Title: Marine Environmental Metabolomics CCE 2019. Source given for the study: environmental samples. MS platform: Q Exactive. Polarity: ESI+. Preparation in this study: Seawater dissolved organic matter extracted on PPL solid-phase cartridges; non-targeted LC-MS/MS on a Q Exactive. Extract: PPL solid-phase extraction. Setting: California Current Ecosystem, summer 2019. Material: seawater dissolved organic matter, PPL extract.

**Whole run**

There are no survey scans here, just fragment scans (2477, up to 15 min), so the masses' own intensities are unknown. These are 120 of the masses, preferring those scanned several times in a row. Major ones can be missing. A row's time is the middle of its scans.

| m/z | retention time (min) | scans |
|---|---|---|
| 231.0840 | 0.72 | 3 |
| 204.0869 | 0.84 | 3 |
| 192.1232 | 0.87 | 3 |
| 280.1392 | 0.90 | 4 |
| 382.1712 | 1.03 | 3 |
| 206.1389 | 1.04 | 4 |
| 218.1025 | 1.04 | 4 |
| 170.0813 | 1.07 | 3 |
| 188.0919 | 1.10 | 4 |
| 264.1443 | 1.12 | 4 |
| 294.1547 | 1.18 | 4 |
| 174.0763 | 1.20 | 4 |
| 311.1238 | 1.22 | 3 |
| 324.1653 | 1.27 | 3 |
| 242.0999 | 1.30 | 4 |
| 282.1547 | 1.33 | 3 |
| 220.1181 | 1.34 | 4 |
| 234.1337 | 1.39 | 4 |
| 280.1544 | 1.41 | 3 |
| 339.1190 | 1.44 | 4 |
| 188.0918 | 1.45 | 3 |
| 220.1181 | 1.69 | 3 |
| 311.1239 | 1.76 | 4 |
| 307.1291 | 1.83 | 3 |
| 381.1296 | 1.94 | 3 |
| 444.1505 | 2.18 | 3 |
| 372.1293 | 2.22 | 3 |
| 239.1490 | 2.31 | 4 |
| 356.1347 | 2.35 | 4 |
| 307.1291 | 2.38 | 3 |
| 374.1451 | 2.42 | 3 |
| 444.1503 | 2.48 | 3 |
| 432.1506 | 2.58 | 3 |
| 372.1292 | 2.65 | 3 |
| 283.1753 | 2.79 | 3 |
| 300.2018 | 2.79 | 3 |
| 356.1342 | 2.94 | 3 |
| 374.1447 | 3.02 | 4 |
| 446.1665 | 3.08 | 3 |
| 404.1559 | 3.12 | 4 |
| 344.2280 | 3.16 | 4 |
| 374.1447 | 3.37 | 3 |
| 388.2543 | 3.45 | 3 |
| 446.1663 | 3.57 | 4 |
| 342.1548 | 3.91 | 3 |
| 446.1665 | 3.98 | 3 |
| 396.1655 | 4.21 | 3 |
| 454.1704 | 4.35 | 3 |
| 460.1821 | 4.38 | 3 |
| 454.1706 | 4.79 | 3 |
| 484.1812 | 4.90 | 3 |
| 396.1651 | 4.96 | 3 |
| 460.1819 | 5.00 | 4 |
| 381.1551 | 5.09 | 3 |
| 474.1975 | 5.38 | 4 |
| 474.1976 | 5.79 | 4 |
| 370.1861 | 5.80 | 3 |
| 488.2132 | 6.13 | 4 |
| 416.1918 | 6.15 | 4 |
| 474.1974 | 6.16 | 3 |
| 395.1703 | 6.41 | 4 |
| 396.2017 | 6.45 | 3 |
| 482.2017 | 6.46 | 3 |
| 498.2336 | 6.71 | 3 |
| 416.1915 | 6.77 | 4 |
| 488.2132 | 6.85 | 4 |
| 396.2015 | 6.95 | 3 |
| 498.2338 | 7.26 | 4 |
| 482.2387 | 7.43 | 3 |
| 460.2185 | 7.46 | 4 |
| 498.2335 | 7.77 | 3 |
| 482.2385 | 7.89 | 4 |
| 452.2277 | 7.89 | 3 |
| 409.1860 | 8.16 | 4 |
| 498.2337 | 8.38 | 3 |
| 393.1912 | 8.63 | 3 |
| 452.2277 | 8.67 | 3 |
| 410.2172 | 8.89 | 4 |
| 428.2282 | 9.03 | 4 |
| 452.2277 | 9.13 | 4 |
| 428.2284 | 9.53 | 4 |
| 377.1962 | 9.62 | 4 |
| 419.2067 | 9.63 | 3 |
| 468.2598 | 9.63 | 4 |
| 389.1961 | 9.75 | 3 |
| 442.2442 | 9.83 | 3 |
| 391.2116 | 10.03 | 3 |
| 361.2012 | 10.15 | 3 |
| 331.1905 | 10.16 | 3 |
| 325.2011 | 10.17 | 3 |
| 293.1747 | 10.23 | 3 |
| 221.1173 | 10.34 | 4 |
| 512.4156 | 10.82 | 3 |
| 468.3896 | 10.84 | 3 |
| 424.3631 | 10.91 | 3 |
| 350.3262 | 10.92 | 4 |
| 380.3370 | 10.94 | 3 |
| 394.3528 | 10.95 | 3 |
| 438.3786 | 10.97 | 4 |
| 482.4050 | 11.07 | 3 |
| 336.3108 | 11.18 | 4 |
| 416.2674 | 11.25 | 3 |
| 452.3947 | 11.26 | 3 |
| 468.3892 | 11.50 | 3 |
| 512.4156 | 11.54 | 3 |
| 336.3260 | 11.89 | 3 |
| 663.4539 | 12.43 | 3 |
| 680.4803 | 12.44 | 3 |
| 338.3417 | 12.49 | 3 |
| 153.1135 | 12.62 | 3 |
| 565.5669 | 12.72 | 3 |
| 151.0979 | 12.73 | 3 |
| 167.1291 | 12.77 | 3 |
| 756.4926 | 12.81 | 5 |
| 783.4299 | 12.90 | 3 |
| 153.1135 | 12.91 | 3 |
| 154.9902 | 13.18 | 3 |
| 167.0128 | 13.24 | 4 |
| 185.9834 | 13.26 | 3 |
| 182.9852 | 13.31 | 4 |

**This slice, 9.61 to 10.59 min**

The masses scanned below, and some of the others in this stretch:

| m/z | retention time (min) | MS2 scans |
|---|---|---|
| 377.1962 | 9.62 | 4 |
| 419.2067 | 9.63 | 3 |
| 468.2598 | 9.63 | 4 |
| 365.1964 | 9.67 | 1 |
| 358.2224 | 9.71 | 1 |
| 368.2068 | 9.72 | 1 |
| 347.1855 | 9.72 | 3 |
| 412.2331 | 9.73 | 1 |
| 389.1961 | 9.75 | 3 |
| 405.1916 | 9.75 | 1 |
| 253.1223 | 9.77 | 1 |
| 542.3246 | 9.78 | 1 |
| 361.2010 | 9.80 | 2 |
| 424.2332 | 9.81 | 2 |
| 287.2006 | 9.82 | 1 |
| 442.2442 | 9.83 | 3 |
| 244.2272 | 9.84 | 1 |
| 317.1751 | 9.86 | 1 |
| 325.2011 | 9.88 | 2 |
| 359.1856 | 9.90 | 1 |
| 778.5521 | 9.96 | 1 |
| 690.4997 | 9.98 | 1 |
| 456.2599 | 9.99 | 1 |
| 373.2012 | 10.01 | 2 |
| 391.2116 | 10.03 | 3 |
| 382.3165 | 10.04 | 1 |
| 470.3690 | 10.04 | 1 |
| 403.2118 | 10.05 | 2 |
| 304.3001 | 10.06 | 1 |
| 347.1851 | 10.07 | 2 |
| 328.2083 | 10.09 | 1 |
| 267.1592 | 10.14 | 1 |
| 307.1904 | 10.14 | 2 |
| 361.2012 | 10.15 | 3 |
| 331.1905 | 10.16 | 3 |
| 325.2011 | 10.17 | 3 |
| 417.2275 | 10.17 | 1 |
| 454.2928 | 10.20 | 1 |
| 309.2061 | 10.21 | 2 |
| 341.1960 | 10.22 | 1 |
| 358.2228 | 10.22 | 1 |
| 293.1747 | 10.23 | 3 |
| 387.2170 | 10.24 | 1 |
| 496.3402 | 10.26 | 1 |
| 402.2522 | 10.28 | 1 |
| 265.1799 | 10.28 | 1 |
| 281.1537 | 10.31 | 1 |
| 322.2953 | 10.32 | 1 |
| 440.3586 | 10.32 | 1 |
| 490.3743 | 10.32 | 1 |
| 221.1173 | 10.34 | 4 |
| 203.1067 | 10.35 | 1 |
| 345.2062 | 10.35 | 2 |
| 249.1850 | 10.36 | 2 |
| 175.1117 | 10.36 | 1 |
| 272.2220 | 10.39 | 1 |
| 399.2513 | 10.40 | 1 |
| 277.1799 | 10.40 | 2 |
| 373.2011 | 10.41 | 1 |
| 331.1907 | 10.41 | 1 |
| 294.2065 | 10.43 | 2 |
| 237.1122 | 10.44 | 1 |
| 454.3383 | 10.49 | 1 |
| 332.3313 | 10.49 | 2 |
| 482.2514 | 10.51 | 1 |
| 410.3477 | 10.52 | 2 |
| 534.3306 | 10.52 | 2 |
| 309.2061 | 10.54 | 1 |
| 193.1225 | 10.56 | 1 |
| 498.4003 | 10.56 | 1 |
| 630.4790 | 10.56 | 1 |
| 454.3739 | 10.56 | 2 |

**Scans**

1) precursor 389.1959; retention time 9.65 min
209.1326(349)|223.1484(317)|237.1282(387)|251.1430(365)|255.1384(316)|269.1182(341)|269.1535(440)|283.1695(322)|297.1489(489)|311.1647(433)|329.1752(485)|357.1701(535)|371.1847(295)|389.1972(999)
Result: Composition C22H29O6+; not identified further. Confidence 1.00.
Fragment ions: 389.1972 C22H29O6+ precursor | 357.1701 C21H25O5+ (loss of CH4O) | 329.1752 C20H25O4+ (loss of C2H4O2) | 311.1647 C20H23O3+ (loss of C2H6O3) | 297.1489 C19H21O3+ (loss of C3H8O3) | 283.1695 C19H23O2+ (loss of C3H6O4) | 269.1535 C18H21O2+ (loss of C4H8O4) | 269.1182 C17H17O3+ (loss of C5H12O3) | 255.1384 C17H19O2+ (loss of C5H10O4) | 251.1430 C18H19O+ (loss of C4H10O5) | 237.1282 C17H17O+ (loss of C5H12O5) | 223.1484 C17H19+ (loss of C5H10O6) | 209.1326 C16H17+ (loss of C6H12O6)

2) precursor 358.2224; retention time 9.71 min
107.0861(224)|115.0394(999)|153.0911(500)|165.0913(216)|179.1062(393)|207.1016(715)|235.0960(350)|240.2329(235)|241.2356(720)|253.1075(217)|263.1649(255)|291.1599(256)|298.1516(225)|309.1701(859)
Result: Composition C18H32NO6+; not identified further. Confidence 0.98.
Fragment ions: 309.1701 C17H25O5+ | 291.1599 C17H23O4+ | 263.1649 C16H23O3+ | 240.2329 C15H30NO+ (loss of C3H2O5) | 165.0913 C10H13O2+ (loss of C8H19NO4) | 153.0911 C9H13O2+ | 115.0394 C5H7O3+ | 107.0861 C8H11+

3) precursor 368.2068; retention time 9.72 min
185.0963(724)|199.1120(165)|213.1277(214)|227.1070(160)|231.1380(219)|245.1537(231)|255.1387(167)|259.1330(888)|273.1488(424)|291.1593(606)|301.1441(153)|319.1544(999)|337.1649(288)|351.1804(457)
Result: C19H30NO6+; most likely C19H26O6 as [M+NH4]+. No structure assigned. Confidence 0.99.
Fragment ions: 351.1804 C19H27O6+ (loss of NH3) | 337.1649 C18H25O6+ (loss of CH5N) | 319.1544 C18H23O5+ | 301.1441 C18H21O4+ | 291.1593 C17H23O4+ (loss of C2H7NO2) | 273.1488 C17H21O3+ | 259.1330 C16H19O3+ | 255.1387 C17H19O2+ | 245.1537 C16H21O2+ (loss of C3H9NO4) | 231.1380 C15H19O2+ (loss of C4H11NO4) | 199.1120 C14H15O+ | 185.0963 C13H13O+

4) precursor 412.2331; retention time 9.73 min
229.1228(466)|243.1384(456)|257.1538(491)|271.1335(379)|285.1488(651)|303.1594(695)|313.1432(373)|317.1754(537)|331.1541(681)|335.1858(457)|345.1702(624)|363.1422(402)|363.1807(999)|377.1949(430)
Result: C21H34NO7+; most likely C21H30O7 as [M+NH4]+. No structure assigned. Confidence 0.97.
Fragment ions: 363.1807 C20H27O6+ | 345.1702 C20H25O5+ | 335.1858 C19H27O5+ (loss of C2H7NO2) | 331.1541 C19H23O5+ | 317.1754 C19H25O4+ | 313.1432 C19H21O4+ | 303.1594 C18H23O4+ | 285.1488 C18H21O3+

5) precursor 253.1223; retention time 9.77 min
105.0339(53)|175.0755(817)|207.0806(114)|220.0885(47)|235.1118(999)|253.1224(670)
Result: Composition C17H17O2+; not identified further. Confidence 1.00.
Fragment ions: 253.1224 C17H17O2+ precursor | 235.1118 C17H15O+ (loss of H2O) | 207.0806 C15H11O+ (loss of C2H6O) | 175.0755 C11H11O2+ (loss of C6H6) | 105.0339 C7H5O+ (loss of C10H12O)

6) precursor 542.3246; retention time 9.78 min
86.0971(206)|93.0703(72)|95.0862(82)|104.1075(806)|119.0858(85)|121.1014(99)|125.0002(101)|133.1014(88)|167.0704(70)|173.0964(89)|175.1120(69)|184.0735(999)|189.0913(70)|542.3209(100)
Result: Lipid: LPC 20:5 (C28H48NO7P, [M+H]+). Double-bond position and branching are not determined.
Fragment ions: 542.3209 C28H49NO7P+ precursor | 189.0913 C12H13O2+ | 184.0735 C5H15NO4P+ | 175.1120 C12H15O+ | 173.0964 C12H13O+ | 167.0704 C9H11O3+ | 133.1014 C10H13+ | 125.0002 C2H6O4P+ | 121.1014 C9H13+ | 119.0858 C9H11+ | 104.1075 C5H14NO+ | 95.0862 C7H11+ | 93.0703 C7H9+ | 86.0971 C5H12N+

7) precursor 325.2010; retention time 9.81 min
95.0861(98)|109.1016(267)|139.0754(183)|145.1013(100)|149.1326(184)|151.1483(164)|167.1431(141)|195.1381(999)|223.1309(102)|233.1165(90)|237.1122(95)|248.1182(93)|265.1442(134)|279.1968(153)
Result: Tentative composition C18H29O5+. Confidence 0.84.
Fragment ions: 279.1968 C17H27O3+ (loss of CH2O2) | 265.1442 C15H21O4+ (loss of C3H8O) | 237.1122 C13H17O4+ (loss of C5H12O) | 195.1381 C12H19O2+ (loss of C6H10O3) | 167.1431 C11H19O+ (loss of C7H10O4) | 151.1483 C11H19+ (loss of C7H10O5) | 149.1326 C11H17+ (loss of C7H12O5) | 145.1013 C11H13+ (loss of C7H16O5) | 139.0754 C8H11O2+ (loss of C10H18O3) | 109.1016 C8H13+ | 95.0861 C7H11+

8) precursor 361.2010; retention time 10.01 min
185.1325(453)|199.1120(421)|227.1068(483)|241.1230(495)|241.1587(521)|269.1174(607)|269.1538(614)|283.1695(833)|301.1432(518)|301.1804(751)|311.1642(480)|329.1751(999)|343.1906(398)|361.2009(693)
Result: Composition C21H29O5+; not identified further. Confidence 0.99.
Candidates for C21H28O5 [M+H]+, with the chance of each: C=C1CC23CC1CCC2C1CCC(=O)C(C)(C(=O)OC)C1C3C(=O)OC (0.07) | C=C1CC23CC1(C)CCC2C12CCC(O)C(C)(C(=O)O1)C2C3C(=O)OC (0.03) | something else (0.90)
Fragment ions: 361.2009 C21H29O5+ precursor | 343.1906 C21H27O4+ (loss of H2O) | 329.1751 C20H25O4+ (loss of CH4O) | 311.1642 C20H23O3+ | 301.1804 C19H25O3+ (loss of C2H4O2) | 301.1432 C18H21O4+ (loss of C3H8O) | 283.1695 C19H23O2+ (loss of C2H6O3) | 269.1538 C18H21O2+ (loss of C3H8O3) | 241.1587 C17H21O+ (loss of C4H8O4) | 241.1230 C16H17O2+ (loss of C5H12O3) | 227.1068 C15H15O2+ (loss of C6H14O3) | 199.1120 C14H15O+ (loss of C7H14O4) | 185.1325 C14H17+ (loss of C7H12O5)

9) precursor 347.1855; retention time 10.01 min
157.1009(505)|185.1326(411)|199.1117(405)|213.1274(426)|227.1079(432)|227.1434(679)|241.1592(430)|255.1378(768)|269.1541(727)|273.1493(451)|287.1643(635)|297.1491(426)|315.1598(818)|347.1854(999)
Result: Composition C20H27O5+; not identified further. Confidence 1.00.
Fragment ions: 347.1854 C20H27O5+ precursor | 315.1598 C19H23O4+ (loss of CH4O) | 297.1491 C19H21O3+ | 287.1643 C18H23O3+ (loss of C2H4O2) | 273.1493 C17H21O3+ (loss of C3H6O2) | 269.1541 C18H21O2+ (loss of C2H6O3) | 255.1378 C17H19O2+ (loss of C3H8O3) | 241.1592 C17H21O+ (loss of C3H6O4) | 227.1434 C16H19O+ (loss of C4H8O4) | 227.1079 C15H15O2+ (loss of C5H12O3) | 213.1274 C15H17O+ (loss of C5H10O4) | 199.1117 C14H15O+ (loss of C6H12O4) | 185.1326 C14H17+ (loss of C6H10O5) | 157.1009 C12H13+ (loss of C8H14O5)

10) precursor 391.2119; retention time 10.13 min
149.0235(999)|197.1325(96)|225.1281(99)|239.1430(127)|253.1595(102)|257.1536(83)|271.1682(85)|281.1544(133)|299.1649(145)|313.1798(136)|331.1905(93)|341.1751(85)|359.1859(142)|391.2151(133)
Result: Composition C22H31O6+; not identified further. Confidence 1.00.
Fragment ions: 391.2151 C22H31O6+ precursor | 359.1859 C21H27O5+ (loss of CH4O) | 341.1751 C21H25O4+ | 331.1905 C20H27O4+ (loss of C2H4O2) | 313.1798 C20H25O3+ (loss of C2H6O3) | 299.1649 C19H23O3+ (loss of C3H8O3) | 281.1544 C19H21O2+ | 257.1536 C17H21O2+ (loss of C5H10O4) | 253.1595 C18H21O+ (loss of C4H10O5) | 239.1430 C17H19O+ (loss of C5H12O5) | 225.1281 C16H17O+ (loss of C6H14O5) | 197.1325 C15H17+ (loss of C7H14O6) | 149.0235 C8H5O3+

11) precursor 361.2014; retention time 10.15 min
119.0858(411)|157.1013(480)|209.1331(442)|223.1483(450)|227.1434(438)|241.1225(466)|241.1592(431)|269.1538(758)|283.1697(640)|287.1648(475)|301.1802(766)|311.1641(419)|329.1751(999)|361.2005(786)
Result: Composition C21H29O5+; not identified further. Confidence 1.00.
Fragment ions: 361.2005 C21H29O5+ precursor | 329.1751 C20H25O4+ (loss of CH4O) | 311.1641 C20H23O3+ | 301.1802 C19H25O3+ (loss of C2H4O2) | 287.1648 C18H23O3+ (loss of C3H6O2) | 283.1697 C19H23O2+ (loss of C2H6O3) | 269.1538 C18H21O2+ (loss of C3H8O3) | 241.1592 C17H21O+ (loss of C4H8O4) | 241.1225 C16H17O2+ (loss of C5H12O3) | 227.1434 C16H19O+ (loss of C5H10O4) | 223.1483 C17H19+ (loss of C4H10O5) | 209.1331 C16H17+ (loss of C5H12O5) | 157.1013 C12H13+ | 119.0858 C9H11+

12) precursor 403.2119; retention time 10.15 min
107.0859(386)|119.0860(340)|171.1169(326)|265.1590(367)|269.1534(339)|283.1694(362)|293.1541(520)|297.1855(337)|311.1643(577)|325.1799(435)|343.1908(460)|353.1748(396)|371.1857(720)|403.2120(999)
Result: Composition C23H31O6+; not identified further. Confidence 1.00.
Fragment ions: 403.2120 C23H31O6+ precursor | 371.1857 C22H27O5+ (loss of CH4O) | 353.1748 C22H25O4+ | 343.1908 C21H27O4+ (loss of C2H4O2) | 325.1799 C21H25O3+ (loss of C2H6O3) | 311.1643 C20H23O3+ (loss of C3H8O3) | 297.1855 C20H25O2+ (loss of C3H6O4) | 293.1541 C20H21O2+ | 283.1694 C19H23O2+ (loss of C4H8O4) | 269.1534 C18H21O2+ (loss of C5H10O4) | 265.1590 C19H21O+ (loss of C4H10O5) | 171.1169 C13H15+ | 119.0860 C9H11+ | 107.0859 C8H11+

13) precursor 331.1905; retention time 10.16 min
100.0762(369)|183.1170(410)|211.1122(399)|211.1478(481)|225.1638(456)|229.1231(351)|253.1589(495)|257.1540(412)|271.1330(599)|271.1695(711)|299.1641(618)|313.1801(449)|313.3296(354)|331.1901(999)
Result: Composition C20H27O4+; not identified further. Confidence 1.00.
Fragment ions: 331.1901 C20H27O4+ precursor | 313.1801 C20H25O3+ (loss of H2O) | 299.1641 C19H23O3+ (loss of CH4O) | 271.1695 C18H23O2+ (loss of C2H4O2) | 271.1330 C17H19O3+ (loss of C3H8O) | 257.1540 C17H21O2+ (loss of C3H6O2) | 253.1589 C18H21O+ (loss of C2H6O3) | 229.1231 C15H17O2+ (loss of C5H10O2) | 225.1638 C17H21+ (loss of C3H6O4) | 211.1122 C15H15O+ (loss of C5H12O3) | 183.1170 C14H15+ (loss of C6H12O4)

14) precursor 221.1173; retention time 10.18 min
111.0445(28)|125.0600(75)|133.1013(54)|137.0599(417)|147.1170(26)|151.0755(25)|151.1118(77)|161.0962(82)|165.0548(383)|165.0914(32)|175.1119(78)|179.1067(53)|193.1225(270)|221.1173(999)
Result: Composition C13H17O3+; not identified further. Confidence 1.00.
Fragment ions: 221.1173 C13H17O3+ precursor | 193.1225 C12H17O2+ (loss of CO) | 179.1067 C11H15O2+ (loss of C2H2O) | 175.1119 C12H15O+ (loss of CH2O2) | 165.0914 C10H13O2+ (loss of C3H4O) | 165.0548 C9H9O3+ (loss of C4H8) | 161.0962 C11H13O+ (loss of C2H4O2) | 151.1118 C10H15O+ (loss of C3H2O2) | 151.0755 C9H11O2+ (loss of C4H6O) | 147.1170 C11H15+ (loss of C2H2O3) | 137.0599 C8H9O2+ (loss of C5H8O) | 133.1013 C10H13+ (loss of C3H4O3) | 125.0600 C7H9O2+ (loss of C6H8O) | 111.0445 C6H7O2+ (loss of C7H10O)

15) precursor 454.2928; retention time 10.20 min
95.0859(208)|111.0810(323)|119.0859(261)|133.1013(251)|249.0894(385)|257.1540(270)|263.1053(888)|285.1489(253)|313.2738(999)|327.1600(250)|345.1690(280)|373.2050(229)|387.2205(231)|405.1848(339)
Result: Fragments are those of a lysophosphatidylethanolamine. Mass fits LPE 16:0, C21H44NO7P, as [M+H]+. Branching and the place of the chain on the backbone are not determined.
Fragment ions: 313.2738 C19H37O3+ (loss of C2H8NO4P) | 249.0894 C10H18O5P+ | 133.1013 C10H13+ | 119.0859 C9H11+ | 111.0810 C7H11O+ | 95.0859 C7H11+

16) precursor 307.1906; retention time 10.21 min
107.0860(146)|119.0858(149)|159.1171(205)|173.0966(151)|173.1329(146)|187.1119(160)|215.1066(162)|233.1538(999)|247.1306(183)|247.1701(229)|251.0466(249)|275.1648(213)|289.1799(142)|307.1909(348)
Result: Composition C18H27O4+; not identified further. Confidence 1.00.
Fragment ions: 307.1909 C18H27O4+ precursor | 289.1799 C18H25O3+ (loss of H2O) | 275.1648 C17H23O3+ (loss of CH4O) | 247.1701 C16H23O2+ (loss of C2H4O2) | 233.1538 C15H21O2+ (loss of C3H6O2) | 187.1119 C13H15O+ (loss of C5H12O3) | 173.1329 C13H17+ (loss of C5H10O4) | 173.0966 C12H13O+ (loss of C6H14O3) | 159.1171 C12H15+ (loss of C6H12O4) | 119.0858 C9H11+ (loss of C9H16O4) | 107.0860 C8H11+

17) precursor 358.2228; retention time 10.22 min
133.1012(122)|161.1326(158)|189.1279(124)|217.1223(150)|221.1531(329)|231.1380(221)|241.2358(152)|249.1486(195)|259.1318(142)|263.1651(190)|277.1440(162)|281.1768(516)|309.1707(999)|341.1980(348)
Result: C18H32NO6+; most likely C18H28O6 as [M+NH4]+. No structure assigned. Confidence 0.99.
Fragment ions: 341.1980 C18H29O6+ (loss of NH3) | 309.1707 C17H25O5+ | 281.1768 C16H25O4+ (loss of C2H7NO2) | 277.1440 C16H21O4+ | 263.1651 C16H23O3+ | 249.1486 C15H21O3+ | 231.1380 C15H19O2+ | 189.1279 C13H17O+ | 161.1326 C12H17+ (loss of C6H15NO6) | 133.1012 C10H13+

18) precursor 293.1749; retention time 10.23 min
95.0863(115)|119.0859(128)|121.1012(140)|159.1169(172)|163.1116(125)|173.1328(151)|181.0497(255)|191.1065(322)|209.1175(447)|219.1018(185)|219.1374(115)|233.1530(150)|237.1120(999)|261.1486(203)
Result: Composition C17H25O4+; not identified further. Confidence 1.00.
Fragment ions: 261.1486 C16H21O3+ (loss of CH4O) | 237.1120 C13H17O4+ (loss of C4H8) | 219.1018 C13H15O3+ (loss of C4H10O) | 209.1175 C12H17O3+ (loss of C5H8O) | 191.1065 C12H15O2+ (loss of C5H10O2) | 181.0497 C9H9O4+ (loss of C8H16) | 173.1328 C13H17+ (loss of C4H8O4) | 163.1116 C11H15O+ (loss of C6H10O3) | 159.1169 C12H15+ (loss of C5H10O4) | 121.1012 C9H13+ (loss of C8H12O4) | 119.0859 C9H11+ (loss of C8H14O4) | 95.0863 C7H11+ (loss of C10H14O4)

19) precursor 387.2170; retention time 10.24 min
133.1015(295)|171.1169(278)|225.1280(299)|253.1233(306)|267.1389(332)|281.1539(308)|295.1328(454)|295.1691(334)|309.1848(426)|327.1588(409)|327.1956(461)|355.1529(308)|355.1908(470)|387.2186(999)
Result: Composition C23H31O5+; not identified further. Confidence 1.00.
Fragment ions: 387.2186 C23H31O5+ precursor | 355.1908 C22H27O4+ (loss of CH4O) | 327.1956 C21H27O3+ (loss of C2H4O2) | 309.1848 C21H25O2+ (loss of C2H6O3) | 295.1691 C20H23O2+ (loss of C3H8O3) | 281.1539 C19H21O2+ (loss of C4H10O3) | 267.1389 C18H19O2+ (loss of C5H12O3) | 253.1233 C17H17O2+ (loss of C6H14O3) | 225.1280 C16H17O+ (loss of C7H14O4) | 171.1169 C13H15+ | 133.1015 C10H13+

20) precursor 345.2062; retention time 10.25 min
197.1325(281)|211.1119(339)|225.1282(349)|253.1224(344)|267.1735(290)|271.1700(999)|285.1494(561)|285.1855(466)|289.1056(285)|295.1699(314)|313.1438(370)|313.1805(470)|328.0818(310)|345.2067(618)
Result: Composition C21H29O4+; not identified further. Confidence 1.00.
Fragment ions: 345.2067 C21H29O4+ precursor | 313.1805 C20H25O3+ (loss of CH4O) | 295.1699 C20H23O2+ | 285.1855 C19H25O2+ (loss of C2H4O2) | 285.1494 C18H21O3+ (loss of C3H8O) | 271.1700 C18H23O2+ (loss of C3H6O2) | 225.1282 C16H17O+ (loss of C5H12O3) | 211.1119 C15H15O+ (loss of C6H14O3) | 197.1325 C15H17+ (loss of C6H12O4)

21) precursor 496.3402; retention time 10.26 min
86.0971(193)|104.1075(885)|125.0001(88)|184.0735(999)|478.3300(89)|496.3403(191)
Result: Level 3: LPC 16:0 | C24H50NO7P | [M+H]+. The spectrum gives chain length, not branching or attachment site.
Fragment ions: 496.3403 C24H51NO7P+ precursor | 478.3300 C24H49NO6P+ (loss of H2O) | 184.0735 C5H15NO4P+ | 125.0001 C2H6O4P+ | 104.1075 C5H14NO+ | 86.0971 C5H12N+

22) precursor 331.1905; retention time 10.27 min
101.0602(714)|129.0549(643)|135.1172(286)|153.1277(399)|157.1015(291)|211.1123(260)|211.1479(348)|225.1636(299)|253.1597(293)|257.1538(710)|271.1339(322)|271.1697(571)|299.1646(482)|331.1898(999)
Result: Composition C20H27O4+; not identified further. Confidence 1.00.
Fragment ions: 331.1898 C20H27O4+ precursor | 299.1646 C19H23O3+ (loss of CH4O) | 271.1697 C18H23O2+ (loss of C2H4O2) | 271.1339 C17H19O3+ (loss of C3H8O) | 257.1538 C17H21O2+ (loss of C3H6O2) | 253.1597 C18H21O+ (loss of C2H6O3) | 225.1636 C17H21+ (loss of C3H6O4) | 211.1123 C15H15O+ (loss of C5H12O3) | 157.1015 C12H13+ (loss of C8H14O4) | 153.1277 C10H17O+ (loss of C10H10O3) | 135.1172 C10H15+ (loss of C10H12O4) | 129.0549 C6H9O3+ | 101.0602 C5H9O2+

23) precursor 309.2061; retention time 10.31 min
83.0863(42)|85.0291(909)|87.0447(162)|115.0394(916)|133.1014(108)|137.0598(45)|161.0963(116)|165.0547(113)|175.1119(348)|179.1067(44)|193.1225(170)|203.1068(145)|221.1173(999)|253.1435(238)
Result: C18H29O4+; most likely C18H28O4 as [M+H]+. No structure assigned. Confidence 0.84.
Fragment ions: 253.1435 C14H21O4+ (loss of C4H8) | 221.1173 C13H17O3+ (loss of C5H12O) | 193.1225 C12H17O2+ (loss of C6H12O2) | 179.1067 C11H15O2+ (loss of C7H14O2) | 175.1119 C12H15O+ (loss of C6H14O3) | 165.0547 C9H9O3+ (loss of C9H20O) | 161.0963 C11H13O+ (loss of C7H16O3) | 137.0598 C8H9O2+ (loss of C10H20O2) | 133.1014 C10H13+ (loss of C8H16O4) | 115.0394 C5H7O3+ (loss of C13H22O) | 87.0447 C4H7O2+ | 85.0291 C4H5O2+ | 83.0863 C6H11+

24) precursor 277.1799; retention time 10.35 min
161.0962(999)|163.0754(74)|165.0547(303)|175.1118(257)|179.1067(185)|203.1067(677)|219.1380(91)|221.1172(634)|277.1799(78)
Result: Composition C17H25O3+; not identified further. Confidence 1.00.
Fragment ions: 277.1799 C17H25O3+ precursor | 221.1172 C13H17O3+ (loss of C4H8) | 219.1380 C14H19O2+ (loss of C3H6O) | 203.1067 C13H15O2+ (loss of C4H10O) | 179.1067 C11H15O2+ (loss of C6H10O) | 175.1118 C12H15O+ (loss of C5H10O2) | 165.0547 C9H9O3+ (loss of C8H16) | 163.0754 C10H11O2+ (loss of C7H14O) | 161.0962 C11H13O+ (loss of C6H12O2)

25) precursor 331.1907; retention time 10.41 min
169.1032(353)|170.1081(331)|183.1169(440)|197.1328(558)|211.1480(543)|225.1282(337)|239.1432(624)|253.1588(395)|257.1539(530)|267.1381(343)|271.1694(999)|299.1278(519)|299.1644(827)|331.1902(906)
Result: Composition C20H27O4+; not identified further. Confidence 1.00.
Fragment ions: 331.1902 C20H27O4+ precursor | 299.1644 C19H23O3+ (loss of CH4O) | 271.1694 C18H23O2+ (loss of C2H4O2) | 267.1381 C18H19O2+ | 257.1539 C17H21O2+ (loss of C3H6O2) | 253.1588 C18H21O+ (loss of C2H6O3) | 239.1432 C17H19O+ (loss of C3H8O3) | 225.1282 C16H17O+ (loss of C4H10O3) | 211.1480 C16H19+ (loss of C4H8O4) | 197.1328 C15H17+ (loss of C5H10O4) | 183.1169 C14H15+ (loss of C6H12O4)

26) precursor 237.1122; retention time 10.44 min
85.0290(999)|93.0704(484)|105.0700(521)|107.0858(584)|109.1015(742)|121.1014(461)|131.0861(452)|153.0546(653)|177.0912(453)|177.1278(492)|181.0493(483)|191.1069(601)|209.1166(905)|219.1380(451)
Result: Composition C13H17O4+; not identified further. Confidence 0.99.
Fragment ions: 191.1069 C12H15O2+ (loss of CH2O2) | 181.0493 C9H9O4+ (loss of C4H8) | 177.0912 C11H13O2+ (loss of C2H4O2) | 153.0546 C8H9O3+ (loss of C5H8O) | 131.0861 C10H11+ (loss of C3H6O4) | 121.1014 C9H13+ (loss of C4H4O4) | 109.1015 C8H13+ (loss of C5H4O4) | 107.0858 C8H11+ (loss of C5H6O4) | 105.0700 C8H9+ (loss of C5H8O4) | 93.0704 C7H9+ (loss of C6H8O4) | 85.0290 C4H5O2+ (loss of C9H12O2)

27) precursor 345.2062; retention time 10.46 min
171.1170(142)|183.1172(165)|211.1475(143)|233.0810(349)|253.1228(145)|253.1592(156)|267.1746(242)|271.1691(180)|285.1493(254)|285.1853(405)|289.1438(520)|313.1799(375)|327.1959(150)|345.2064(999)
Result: Composition C21H29O4+; not identified further. Confidence 1.00.
Fragment ions: 345.2064 C21H29O4+ precursor | 327.1959 C21H27O3+ (loss of H2O) | 313.1799 C20H25O3+ (loss of CH4O) | 289.1438 C17H21O4+ (loss of C4H8) | 285.1853 C19H25O2+ (loss of C2H4O2) | 285.1493 C18H21O3+ (loss of C3H8O) | 271.1691 C18H23O2+ (loss of C3H6O2) | 267.1746 C19H23O+ (loss of C2H6O3) | 253.1592 C18H21O+ (loss of C3H8O3) | 233.0810 C13H13O4+ (loss of C8H16) | 183.1172 C14H15+ (loss of C7H14O4) | 171.1170 C13H15+ (loss of C8H14O4)

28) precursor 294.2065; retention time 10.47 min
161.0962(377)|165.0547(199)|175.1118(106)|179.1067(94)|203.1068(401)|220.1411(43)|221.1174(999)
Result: Composition C17H28NO3+; not identified further. Confidence 1.00.
Fragment ions: 221.1174 C13H17O3+ (loss of C4H11N) | 179.1067 C11H15O2+ (loss of C6H13NO) | 175.1118 C12H15O+ (loss of C5H13NO2) | 165.0547 C9H9O3+ (loss of C8H19N) | 161.0962 C11H13O+ (loss of C6H15NO2)

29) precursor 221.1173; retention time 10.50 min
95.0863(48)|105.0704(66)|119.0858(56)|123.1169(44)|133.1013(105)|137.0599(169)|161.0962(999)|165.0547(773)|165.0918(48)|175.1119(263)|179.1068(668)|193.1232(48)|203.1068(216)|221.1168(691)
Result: Composition C13H17O3+; not identified further. Confidence 1.00.
Fragment ions: 221.1168 C13H17O3+ precursor | 203.1068 C13H15O2+ (loss of H2O) | 193.1232 C12H17O2+ (loss of CO) | 179.1068 C11H15O2+ (loss of C2H2O) | 175.1119 C12H15O+ (loss of CH2O2) | 165.0918 C10H13O2+ (loss of C3H4O) | 165.0547 C9H9O3+ (loss of C4H8) | 161.0962 C11H13O+ (loss of C2H4O2) | 137.0599 C8H9O2+ (loss of C5H8O) | 133.1013 C10H13+ (loss of C3H4O3) | 123.1169 C9H15+ (loss of C4H2O3) | 119.0858 C9H11+ (loss of C4H6O3) | 105.0704 C8H9+ (loss of C5H8O3) | 95.0863 C7H11+ (loss of C6H6O3)

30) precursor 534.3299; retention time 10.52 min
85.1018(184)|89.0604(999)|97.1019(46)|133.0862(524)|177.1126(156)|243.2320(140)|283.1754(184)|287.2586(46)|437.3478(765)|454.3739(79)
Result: Tentative composition C23H52NO10S+. A better scan would help confirm this. Confidence 0.67.
Candidates for C23H48O10S [M+NH4]+, with the chance of each: CCCCCCCCCCCOCCOCCOCCOCCOCCOCCOS(=O)(=O)O (in silico) (0.12) | something else (0.88)
Fragment ions: 437.3478 C23H49O7+ (loss of H3NO3S) | 287.2586 C17H35O3+ | 283.1754 C12H27O7+ | 243.2320 C15H31O2+ | 177.1126 C8H17O4+ | 133.0862 C6H13O3+ | 97.1019 C7H13+ | 89.0604 C4H9O2+ | 85.1018 C6H13+

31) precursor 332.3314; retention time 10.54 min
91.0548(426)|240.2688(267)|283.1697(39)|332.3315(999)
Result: Benzyl-dimethyl-tetradecylammonium, CCCCCCCCCCCCCC[N+](C)(C)Cc1ccccc1 or a close isomer (C23H42N, [M]+). Confidence 0.93.
Fragment ions: 332.3315 C23H42N+ precursor | 240.2688 C16H34N+ (loss of C7H8) | 91.0548 C7H7+

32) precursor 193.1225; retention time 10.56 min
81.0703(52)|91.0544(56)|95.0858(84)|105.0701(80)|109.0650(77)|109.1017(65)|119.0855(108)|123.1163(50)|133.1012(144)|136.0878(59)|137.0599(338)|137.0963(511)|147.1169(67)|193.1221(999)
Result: C12H17O2+; most likely C12H16O2 as [M+H]+. No structure assigned. Confidence 0.88.
Fragment ions: 193.1221 C12H17O2+ precursor | 147.1169 C11H15+ (loss of CH2O2) | 137.0963 C9H13O+ (loss of C3H4O) | 137.0599 C8H9O2+ (loss of C4H8) | 136.0878 C9H12O+• | 133.1012 C10H13+ (loss of C2H4O2) | 123.1163 C9H15+ (loss of C3H2O2) | 119.0855 C9H11+ (loss of C3H6O2) | 109.1017 C8H13+ (loss of C4H4O2) | 109.0650 C7H9O+ (loss of C5H8O) | 105.0701 C8H9+ (loss of C4H8O2) | 95.0858 C7H11+ (loss of C5H6O2) | 91.0544 C7H7+ (loss of C5H10O2) | 81.0703 C6H9+ (loss of C6H8O2)

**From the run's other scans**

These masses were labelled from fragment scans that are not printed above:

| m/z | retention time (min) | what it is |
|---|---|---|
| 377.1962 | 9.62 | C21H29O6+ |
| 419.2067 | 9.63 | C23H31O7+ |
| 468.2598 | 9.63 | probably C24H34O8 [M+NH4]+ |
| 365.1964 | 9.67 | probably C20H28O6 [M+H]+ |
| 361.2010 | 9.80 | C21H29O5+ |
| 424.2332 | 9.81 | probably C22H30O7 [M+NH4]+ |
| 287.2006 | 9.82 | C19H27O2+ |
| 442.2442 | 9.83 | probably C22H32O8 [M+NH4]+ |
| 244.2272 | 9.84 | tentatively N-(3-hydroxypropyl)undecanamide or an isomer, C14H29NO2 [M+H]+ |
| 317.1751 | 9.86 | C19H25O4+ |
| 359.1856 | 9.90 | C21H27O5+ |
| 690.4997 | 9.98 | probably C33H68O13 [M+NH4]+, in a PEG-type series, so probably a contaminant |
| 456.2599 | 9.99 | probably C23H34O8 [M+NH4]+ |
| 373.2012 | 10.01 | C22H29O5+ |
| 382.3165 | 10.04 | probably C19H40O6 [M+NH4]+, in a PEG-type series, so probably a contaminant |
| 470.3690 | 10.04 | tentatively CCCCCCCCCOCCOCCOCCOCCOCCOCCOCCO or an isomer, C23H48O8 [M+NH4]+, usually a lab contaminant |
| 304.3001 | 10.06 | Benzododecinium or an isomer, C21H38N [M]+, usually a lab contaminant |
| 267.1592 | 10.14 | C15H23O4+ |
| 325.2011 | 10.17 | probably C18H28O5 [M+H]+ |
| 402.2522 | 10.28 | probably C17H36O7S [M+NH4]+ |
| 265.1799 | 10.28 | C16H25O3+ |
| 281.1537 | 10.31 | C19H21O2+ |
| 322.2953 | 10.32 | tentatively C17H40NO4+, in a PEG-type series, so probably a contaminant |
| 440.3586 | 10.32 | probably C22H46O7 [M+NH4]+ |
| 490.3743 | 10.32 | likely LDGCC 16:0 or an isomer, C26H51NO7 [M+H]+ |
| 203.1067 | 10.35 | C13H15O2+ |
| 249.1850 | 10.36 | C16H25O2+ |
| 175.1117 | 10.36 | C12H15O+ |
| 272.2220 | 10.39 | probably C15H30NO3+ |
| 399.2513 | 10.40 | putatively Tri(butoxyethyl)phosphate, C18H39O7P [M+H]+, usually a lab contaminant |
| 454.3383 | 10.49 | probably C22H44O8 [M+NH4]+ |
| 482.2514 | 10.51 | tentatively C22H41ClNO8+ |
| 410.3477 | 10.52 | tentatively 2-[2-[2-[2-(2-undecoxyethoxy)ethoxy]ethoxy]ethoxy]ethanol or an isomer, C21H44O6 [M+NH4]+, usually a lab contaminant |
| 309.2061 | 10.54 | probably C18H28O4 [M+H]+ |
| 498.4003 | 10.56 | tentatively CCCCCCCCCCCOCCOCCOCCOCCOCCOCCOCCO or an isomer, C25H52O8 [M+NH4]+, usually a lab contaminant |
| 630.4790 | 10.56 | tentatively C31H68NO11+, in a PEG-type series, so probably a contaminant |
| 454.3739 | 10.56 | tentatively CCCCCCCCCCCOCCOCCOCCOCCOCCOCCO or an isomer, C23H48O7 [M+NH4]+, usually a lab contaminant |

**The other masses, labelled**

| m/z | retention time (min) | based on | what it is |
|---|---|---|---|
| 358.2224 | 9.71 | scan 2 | C18H32NO6+ |
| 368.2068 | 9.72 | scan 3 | probably C19H26O6 [M+NH4]+ |
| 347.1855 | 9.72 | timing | probably [M+H-H2O]+ of the molecule that gives 365.1964 (C20H28O6) |
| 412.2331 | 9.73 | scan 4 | probably C21H30O7 [M+NH4]+ |
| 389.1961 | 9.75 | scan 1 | C22H29O6+ |
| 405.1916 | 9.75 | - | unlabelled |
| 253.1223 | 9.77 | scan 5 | C17H17O2+ |
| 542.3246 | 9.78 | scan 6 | LPC 20:5, C28H48NO7P [M+H]+ |
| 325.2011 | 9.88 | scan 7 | tentatively C18H29O5+ |
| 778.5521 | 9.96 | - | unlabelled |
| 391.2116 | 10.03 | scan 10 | C22H31O6+ |
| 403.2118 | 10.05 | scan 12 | C23H31O6+ |
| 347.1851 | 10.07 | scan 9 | C20H27O5+ |
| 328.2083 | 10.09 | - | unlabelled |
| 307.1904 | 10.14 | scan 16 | C18H27O4+ |
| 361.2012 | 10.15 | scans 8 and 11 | C21H29O5+ |
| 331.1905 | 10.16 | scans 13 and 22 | C20H27O4+ |
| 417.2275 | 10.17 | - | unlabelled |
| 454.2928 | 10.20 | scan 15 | LPE 16:0, C21H44NO7P [M+H]+ |
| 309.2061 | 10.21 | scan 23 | probably C18H28O4 [M+H]+ |
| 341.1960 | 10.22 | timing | probably [M+H]+ of the molecule that gives 358.2228 (C18H28O6) |
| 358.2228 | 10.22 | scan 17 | probably C18H28O6 [M+NH4]+ |
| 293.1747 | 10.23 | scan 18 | C17H25O4+ |
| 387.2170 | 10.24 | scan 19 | C23H31O5+ |
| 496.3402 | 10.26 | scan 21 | LPC 16:0, C24H50NO7P [M+H]+ |
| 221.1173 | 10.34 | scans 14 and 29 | C13H17O3+ |
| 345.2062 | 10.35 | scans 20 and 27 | C21H29O4+ |
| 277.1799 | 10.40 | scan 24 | C17H25O3+ |
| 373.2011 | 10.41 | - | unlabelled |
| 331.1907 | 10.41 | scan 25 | C20H27O4+ |
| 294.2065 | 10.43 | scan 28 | C17H28NO3+ |
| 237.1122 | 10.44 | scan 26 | C13H17O4+ |
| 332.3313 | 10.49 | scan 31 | Benzyl-dimethyl-tetradecylammonium or an isomer, C23H42N [M]+, usually a lab contaminant |
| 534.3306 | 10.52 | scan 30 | tentatively C23H52NO10S+ |
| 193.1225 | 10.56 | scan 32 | probably C12H16O2 [M+H]+ |

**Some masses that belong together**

- At 9.67 min, 2 masses probably come from one molecule, C20H28O6: 365.1964 [M+H]+ and 347.1855 [M+H-H2O]+.
- At 10.22 min, 2 masses probably come from one molecule, C18H28O6: 358.2228 [M+NH4]+ and 341.1960 [M+H]+.